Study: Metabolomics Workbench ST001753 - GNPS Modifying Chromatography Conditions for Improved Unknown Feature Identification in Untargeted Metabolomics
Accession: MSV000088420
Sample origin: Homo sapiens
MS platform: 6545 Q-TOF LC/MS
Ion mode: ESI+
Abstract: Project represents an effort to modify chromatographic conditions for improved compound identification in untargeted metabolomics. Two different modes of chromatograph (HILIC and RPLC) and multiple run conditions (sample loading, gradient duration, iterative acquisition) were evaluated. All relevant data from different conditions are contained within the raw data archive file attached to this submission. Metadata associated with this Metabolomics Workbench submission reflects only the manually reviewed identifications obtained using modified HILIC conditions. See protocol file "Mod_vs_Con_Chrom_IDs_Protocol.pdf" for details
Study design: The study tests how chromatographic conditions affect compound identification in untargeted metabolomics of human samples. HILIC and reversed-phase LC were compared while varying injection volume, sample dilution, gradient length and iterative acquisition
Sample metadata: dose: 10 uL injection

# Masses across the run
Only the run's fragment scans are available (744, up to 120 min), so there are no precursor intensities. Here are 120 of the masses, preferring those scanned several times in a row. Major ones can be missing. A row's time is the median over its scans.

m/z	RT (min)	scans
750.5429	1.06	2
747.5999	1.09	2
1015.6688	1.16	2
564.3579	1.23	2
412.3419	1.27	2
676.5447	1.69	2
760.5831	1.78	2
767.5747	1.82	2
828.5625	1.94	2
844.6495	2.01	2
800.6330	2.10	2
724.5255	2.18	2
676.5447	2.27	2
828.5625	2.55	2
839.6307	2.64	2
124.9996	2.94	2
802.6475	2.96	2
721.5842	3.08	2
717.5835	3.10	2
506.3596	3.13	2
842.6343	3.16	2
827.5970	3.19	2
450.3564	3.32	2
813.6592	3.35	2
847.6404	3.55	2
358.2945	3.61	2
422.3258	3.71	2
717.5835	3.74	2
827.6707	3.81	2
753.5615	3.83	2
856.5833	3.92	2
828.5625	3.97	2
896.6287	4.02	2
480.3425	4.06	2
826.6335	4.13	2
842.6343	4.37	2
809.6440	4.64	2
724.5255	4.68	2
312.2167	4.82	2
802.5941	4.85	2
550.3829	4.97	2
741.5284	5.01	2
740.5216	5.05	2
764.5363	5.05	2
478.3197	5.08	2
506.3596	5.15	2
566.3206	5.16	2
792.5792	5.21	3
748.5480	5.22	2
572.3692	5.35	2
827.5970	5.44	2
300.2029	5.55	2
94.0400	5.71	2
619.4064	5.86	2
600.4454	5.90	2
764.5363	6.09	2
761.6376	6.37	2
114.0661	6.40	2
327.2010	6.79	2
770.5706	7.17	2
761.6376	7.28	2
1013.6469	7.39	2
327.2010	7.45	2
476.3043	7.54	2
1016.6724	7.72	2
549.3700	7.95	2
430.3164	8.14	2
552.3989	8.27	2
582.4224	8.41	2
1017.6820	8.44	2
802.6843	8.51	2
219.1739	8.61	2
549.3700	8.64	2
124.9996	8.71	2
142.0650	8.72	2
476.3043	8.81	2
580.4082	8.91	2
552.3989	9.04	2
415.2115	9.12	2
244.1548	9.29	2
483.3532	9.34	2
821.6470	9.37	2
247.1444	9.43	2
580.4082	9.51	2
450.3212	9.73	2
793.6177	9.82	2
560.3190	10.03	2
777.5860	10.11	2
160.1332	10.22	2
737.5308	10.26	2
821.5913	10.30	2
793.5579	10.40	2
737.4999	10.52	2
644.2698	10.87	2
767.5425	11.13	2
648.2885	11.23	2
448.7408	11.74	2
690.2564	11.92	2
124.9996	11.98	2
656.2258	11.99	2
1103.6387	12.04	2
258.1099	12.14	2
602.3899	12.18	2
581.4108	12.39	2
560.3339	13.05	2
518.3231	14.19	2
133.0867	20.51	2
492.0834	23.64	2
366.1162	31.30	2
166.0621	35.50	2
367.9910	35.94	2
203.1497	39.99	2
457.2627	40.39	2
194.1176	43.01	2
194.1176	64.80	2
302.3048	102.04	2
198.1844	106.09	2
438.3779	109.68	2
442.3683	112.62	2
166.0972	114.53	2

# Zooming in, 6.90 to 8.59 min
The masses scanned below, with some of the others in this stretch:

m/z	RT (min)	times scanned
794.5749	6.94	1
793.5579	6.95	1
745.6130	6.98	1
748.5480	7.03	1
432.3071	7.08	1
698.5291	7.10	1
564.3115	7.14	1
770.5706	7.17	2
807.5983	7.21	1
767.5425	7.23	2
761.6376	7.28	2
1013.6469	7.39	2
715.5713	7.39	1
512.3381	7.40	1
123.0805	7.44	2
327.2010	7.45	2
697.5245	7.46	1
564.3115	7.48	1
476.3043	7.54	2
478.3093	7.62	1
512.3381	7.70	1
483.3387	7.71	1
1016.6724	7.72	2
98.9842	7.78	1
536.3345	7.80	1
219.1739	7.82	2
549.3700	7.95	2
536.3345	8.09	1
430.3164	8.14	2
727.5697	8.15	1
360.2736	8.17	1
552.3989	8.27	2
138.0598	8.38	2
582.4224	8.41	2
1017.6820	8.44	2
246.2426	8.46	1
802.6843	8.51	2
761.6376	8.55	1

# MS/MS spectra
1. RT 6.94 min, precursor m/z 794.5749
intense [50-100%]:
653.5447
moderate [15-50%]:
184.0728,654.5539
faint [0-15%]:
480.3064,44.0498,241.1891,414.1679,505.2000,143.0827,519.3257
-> By mass alone: 44.0498 C2H6N+. Formula: undetermined. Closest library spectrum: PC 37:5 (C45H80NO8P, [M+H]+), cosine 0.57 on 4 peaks; too weak to name it.

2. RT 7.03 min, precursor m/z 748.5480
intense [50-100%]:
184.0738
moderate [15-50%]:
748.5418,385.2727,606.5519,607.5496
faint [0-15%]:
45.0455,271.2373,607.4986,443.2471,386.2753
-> Tentatively the lipid PS O-34:1 (C40H78NO9P, [M+H]+).

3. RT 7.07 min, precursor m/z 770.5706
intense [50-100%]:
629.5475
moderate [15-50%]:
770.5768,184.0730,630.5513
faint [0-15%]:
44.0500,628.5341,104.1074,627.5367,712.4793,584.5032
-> Ion formula C43H81NO8P+; adduct and structure open. Likely class: Glycerophospholipids.
Assigned peaks:
44.0500: C2H6N+
104.1074: C5H14NO+
629.5475: C41H73O4+
770.5768: C43H81NO8P+ precursor

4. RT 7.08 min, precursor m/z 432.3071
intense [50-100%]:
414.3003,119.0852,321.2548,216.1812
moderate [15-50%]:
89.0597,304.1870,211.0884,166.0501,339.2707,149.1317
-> By mass alone: 149.1317 C11H17+, 119.0852 C9H11+, 89.0597 C4H9O2+. Formula: undetermined. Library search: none.

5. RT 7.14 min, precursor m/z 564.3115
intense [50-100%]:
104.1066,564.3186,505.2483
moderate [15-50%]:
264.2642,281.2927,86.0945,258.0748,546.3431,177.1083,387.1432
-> By mass alone: 104.1066 C5H14NO+. Formula: undetermined. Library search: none.

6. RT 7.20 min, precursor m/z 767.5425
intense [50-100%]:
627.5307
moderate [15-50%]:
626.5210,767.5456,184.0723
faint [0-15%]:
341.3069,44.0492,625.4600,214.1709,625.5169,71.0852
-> Precursor loses C2H8NO4P to 626.5210. By mass alone: 71.0852 C5H11+, 44.0492 C2H6N+. Formula: undetermined. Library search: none.

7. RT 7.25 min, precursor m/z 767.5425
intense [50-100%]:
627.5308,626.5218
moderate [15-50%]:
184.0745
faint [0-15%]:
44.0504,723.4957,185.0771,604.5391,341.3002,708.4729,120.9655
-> Precursor loses C2H8NO4P to 626.5218. By mass alone: 44.0504 C2H6N+. Formula: undetermined. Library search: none.

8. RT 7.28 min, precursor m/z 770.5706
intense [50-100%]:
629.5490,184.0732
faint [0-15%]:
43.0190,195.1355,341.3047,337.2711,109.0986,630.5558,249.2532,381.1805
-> Ion formula C43H81NO8P+; adduct and structure open. Likely class: Glycerophospholipids.
Assigned peaks:
43.0190: C2H3O+
337.2711: C21H37O3+
341.3047: C21H41O3+
381.1805: C20H30O5P+
629.5490: C41H73O4+
630.5558: C37H77NO4P+

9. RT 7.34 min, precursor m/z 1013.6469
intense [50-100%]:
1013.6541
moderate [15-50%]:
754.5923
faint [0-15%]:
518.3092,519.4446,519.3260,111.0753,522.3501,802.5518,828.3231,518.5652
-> Tentatively the lipid LPC 16:0 (C24H50NO7P, [2M+Na]+). Another ion of the same compound would help confirm this.
Assigned peaks:
518.5652: C36H72N+
1013.6541: C48H100N2NaO14P2+ precursor

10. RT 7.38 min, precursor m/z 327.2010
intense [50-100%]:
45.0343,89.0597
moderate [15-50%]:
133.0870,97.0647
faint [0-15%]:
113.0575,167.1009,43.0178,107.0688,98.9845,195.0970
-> Ion formula probably C14H31O8+. Another ion of the same compound would help confirm this.
Assigned peaks:
43.0178: C2H3O+
45.0343: C2H5O+
89.0597: C4H9O2+
97.0647: C6H9O+

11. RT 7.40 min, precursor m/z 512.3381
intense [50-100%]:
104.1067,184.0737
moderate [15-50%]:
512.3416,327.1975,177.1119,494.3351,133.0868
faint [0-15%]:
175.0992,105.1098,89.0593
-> By mass alone: 104.1067 C5H14NO+, 89.0593 C4H9O2+. Formula: undetermined. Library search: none.

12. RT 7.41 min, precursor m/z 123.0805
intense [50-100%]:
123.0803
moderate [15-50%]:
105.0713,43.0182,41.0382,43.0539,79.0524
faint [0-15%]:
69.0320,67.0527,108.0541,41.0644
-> Ion C8H11O+, likely [M+H]+ of C8H10O; structure open. A better scan would help confirm this.
Assigned peaks:
41.0382: C3H5+
43.0182: C2H3O+
43.0539: C3H7+
123.0803: C8H11O+ precursor
Candidates for C8H10O [M+H]+, with the chance of each:
2,5-dimethyloxepine, CC1=CC=C(C)OC=C1, p=0.12
7-methylcyclohepta-1,3,6-trien-1-ol, CC1=CCC=CC=C1O, p=0.06
1-methylbicyclo[3.2.0]hept-3-en-6-one, CC12CC=CC1C(=O)C2, p=0.03
none of these, p=0.79

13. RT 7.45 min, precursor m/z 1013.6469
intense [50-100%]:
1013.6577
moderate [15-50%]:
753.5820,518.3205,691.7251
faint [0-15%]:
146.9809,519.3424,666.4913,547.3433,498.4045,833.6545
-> Tentatively the lipid LPC 16:0 (C24H50NO7P, [2M+Na]+). Another ion of the same compound would help confirm this.

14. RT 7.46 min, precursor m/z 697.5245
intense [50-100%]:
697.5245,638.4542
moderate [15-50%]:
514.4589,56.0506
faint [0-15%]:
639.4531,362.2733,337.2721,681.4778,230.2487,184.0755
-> Ion C37H75N2NaO6P+, likely [M+Na]+ of C37H75N2O6P; structure open.
Assigned peaks:
56.0506: C3H6N+
230.2487: C14H32NO+
638.4542: C34H66NNaO6P+
697.5245: C37H75N2NaO6P+ precursor

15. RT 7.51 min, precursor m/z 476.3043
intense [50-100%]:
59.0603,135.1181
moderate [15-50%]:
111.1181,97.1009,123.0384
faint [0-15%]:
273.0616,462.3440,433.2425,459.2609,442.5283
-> Ion formula probably C20H46NO11+. A better scan would help confirm this.

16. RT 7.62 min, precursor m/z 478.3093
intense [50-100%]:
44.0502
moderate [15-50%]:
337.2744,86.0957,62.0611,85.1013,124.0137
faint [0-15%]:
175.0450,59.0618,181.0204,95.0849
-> By mass alone: 95.0849 C7H11+, 86.0957 C5H12N+, 85.1013 C6H13+, 62.0611 C2H8NO+, 44.0502 C2H6N+. Formula: undetermined. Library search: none.

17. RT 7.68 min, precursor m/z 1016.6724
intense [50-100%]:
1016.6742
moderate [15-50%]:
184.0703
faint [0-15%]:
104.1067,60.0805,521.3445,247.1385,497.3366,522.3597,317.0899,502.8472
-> By mass alone: 104.1067 C5H14NO+, 60.0805 C3H10N+. Formula: undetermined. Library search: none.

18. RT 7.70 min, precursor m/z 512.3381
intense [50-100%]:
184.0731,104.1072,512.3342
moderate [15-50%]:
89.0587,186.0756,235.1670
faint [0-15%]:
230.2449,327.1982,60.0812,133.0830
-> By mass alone: 104.1072 C5H14NO+, 89.0587 C4H9O2+, 60.0812 C3H10N+. Formula: undetermined. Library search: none.

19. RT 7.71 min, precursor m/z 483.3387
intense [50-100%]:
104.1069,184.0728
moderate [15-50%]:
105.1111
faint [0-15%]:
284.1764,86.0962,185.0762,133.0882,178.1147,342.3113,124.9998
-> By mass alone: 104.1069 C5H14NO+, 86.0962 C5H12N+. Formula: undetermined. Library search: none.

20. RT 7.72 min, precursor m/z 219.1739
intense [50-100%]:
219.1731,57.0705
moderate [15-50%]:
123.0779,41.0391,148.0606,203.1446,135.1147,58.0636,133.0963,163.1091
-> Ion formula probably C15H23O+.

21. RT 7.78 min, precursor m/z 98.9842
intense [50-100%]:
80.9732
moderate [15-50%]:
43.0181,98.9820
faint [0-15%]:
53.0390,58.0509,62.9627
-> Ion formula probably C2H4KO2+.
Assigned peaks:
43.0181: C2H3O+
62.9627: C2K+
80.9732: C2H2KO+
Candidates for C2H4O2 [M+K]+, with the chance of each:
acetate, CC(=O)O, p=0.27
none of these, p=0.73

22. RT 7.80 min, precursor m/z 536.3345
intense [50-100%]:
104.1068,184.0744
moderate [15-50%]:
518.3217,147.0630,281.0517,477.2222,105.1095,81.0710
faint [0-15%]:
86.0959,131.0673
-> Ion C26H51NO8P+, likely [M+H]+ of C26H50NO8P; structure open. Likely class: Glycerophospholipids.
Assigned peaks:
81.0710: C6H9+
86.0959: C5H12N+
104.1068: C5H14NO+
518.3217: C26H49NO7P+

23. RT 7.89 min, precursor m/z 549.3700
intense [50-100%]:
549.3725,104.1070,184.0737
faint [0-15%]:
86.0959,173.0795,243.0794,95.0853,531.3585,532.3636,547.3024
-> By mass alone: 104.1070 C5H14NO+, 95.0853 C7H11+, 86.0959 C5H12N+. Formula: undetermined. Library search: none.

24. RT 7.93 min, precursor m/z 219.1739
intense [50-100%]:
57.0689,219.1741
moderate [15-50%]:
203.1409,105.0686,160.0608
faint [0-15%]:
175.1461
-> Ion C15H23O+, likely [M+H]+ of C15H22O; structure open.
Assigned peaks:
57.0689: C4H9+
105.0686: C8H9+
219.1741: C15H23O+ precursor

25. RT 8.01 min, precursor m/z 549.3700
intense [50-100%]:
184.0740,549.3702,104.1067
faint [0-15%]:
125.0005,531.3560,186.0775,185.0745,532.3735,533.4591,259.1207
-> Precursor loses H2O to 531.3560. By mass alone: 104.1067 C5H14NO+. Formula: undetermined. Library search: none.

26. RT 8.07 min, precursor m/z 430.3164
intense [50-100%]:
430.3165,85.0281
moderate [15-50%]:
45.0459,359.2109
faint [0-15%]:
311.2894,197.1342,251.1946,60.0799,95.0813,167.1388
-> [M+H]+ of CAR 16:1;O2, C23H43NO6 (rule-based lipid annotation).
Assigned peaks:
60.0799: C3H10N+
85.0281: C4H5O2+
430.3165: C23H44NO6+ precursor

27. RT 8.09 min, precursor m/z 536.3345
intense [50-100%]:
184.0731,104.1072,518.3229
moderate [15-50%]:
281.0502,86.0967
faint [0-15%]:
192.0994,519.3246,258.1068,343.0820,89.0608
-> Ion C26H51NO8P+, likely [M+H]+ of C26H50NO8P; structure open.
Assigned peaks:
86.0967: C5H12N+
89.0608: C4H9O2+
104.1072: C5H14NO+
518.3229: C26H49NO7P+

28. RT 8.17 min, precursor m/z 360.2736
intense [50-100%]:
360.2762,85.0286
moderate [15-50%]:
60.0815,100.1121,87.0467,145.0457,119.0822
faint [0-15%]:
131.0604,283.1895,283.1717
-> acylcarnitine; CAR 12:0;O; C19H37NO5; [M+H]+.
Assigned peaks:
60.0815: C3H10N+
85.0286: C4H5O2+
100.1121: C6H14N+
283.1895: C16H27O4+
360.2762: C19H38NO5+ precursor

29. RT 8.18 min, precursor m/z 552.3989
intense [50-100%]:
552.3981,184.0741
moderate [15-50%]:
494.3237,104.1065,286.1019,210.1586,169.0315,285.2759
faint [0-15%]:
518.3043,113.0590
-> By mass alone: 104.1065 C5H14NO+. Formula: undetermined. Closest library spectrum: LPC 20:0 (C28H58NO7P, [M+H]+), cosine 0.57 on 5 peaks; too weak to name it.

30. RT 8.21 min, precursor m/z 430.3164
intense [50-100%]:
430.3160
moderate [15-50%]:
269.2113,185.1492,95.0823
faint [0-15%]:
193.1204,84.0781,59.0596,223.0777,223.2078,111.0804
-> Ion formula probably C23H44NO6+.

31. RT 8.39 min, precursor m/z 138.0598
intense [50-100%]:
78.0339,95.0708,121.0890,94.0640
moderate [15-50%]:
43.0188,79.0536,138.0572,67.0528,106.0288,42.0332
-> Formula: undetermined. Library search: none.

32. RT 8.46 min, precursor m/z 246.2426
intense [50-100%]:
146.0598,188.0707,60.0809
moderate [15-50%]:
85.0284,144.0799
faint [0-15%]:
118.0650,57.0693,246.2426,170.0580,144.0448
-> By mass alone: 60.0809 C3H10N+, 57.0693 C4H9+. Formula: undetermined. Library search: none.

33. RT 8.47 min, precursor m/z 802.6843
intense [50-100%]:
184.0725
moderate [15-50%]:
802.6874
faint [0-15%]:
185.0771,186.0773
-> Probably SM 41:1;O2, C46H93N2O6P, as [M+H]+. The selected precursor is its M+1 isotope peak.

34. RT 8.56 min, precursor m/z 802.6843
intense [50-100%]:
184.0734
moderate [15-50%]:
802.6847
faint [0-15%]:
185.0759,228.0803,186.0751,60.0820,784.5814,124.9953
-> Probably SM 41:1;O2, C46H93N2O6P, as [M+H]+. The selected precursor is its M+1 isotope peak.

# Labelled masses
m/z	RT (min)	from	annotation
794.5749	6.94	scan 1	no label
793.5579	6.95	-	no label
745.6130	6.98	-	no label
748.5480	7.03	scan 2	tentatively PS O-34:1, C40H78NO9P [M+H]+
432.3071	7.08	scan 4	no label
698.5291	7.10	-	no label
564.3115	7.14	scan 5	no label
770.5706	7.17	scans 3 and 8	C43H81NO8P+
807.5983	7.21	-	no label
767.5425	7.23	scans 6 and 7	no label
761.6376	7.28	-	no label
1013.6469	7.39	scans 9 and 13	tentatively LPC 16:0, C24H50NO7P [2M+Na]+
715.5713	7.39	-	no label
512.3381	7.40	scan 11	no label
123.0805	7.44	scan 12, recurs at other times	probably C8H10O [M+H]+ (perhaps background, or a peak's tail)
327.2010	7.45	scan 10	tentatively C14H31O8+
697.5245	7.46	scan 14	probably C37H75N2O6P [M+Na]+
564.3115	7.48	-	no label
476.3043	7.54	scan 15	tentatively C20H46NO11+
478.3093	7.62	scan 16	no label
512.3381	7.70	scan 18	no label
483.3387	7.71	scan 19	no label
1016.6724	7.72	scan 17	no label
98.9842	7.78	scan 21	tentatively C2H4KO2+
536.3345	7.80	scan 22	probably C26H50NO8P [M+H]+
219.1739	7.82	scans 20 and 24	probably C15H22O [M+H]+
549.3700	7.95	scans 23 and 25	no label
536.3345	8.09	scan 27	probably C26H50NO8P [M+H]+
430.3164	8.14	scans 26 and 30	CAR 16:1;O2, C23H43NO6 [M+H]+
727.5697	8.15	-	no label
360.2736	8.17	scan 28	CAR 12:0;O, C19H37NO5 [M+H]+
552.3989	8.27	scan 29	no label
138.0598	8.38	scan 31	no label
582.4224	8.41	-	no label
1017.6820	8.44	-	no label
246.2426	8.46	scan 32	no label
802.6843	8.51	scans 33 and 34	perhaps an isotope peak of C46H94N2O6P+
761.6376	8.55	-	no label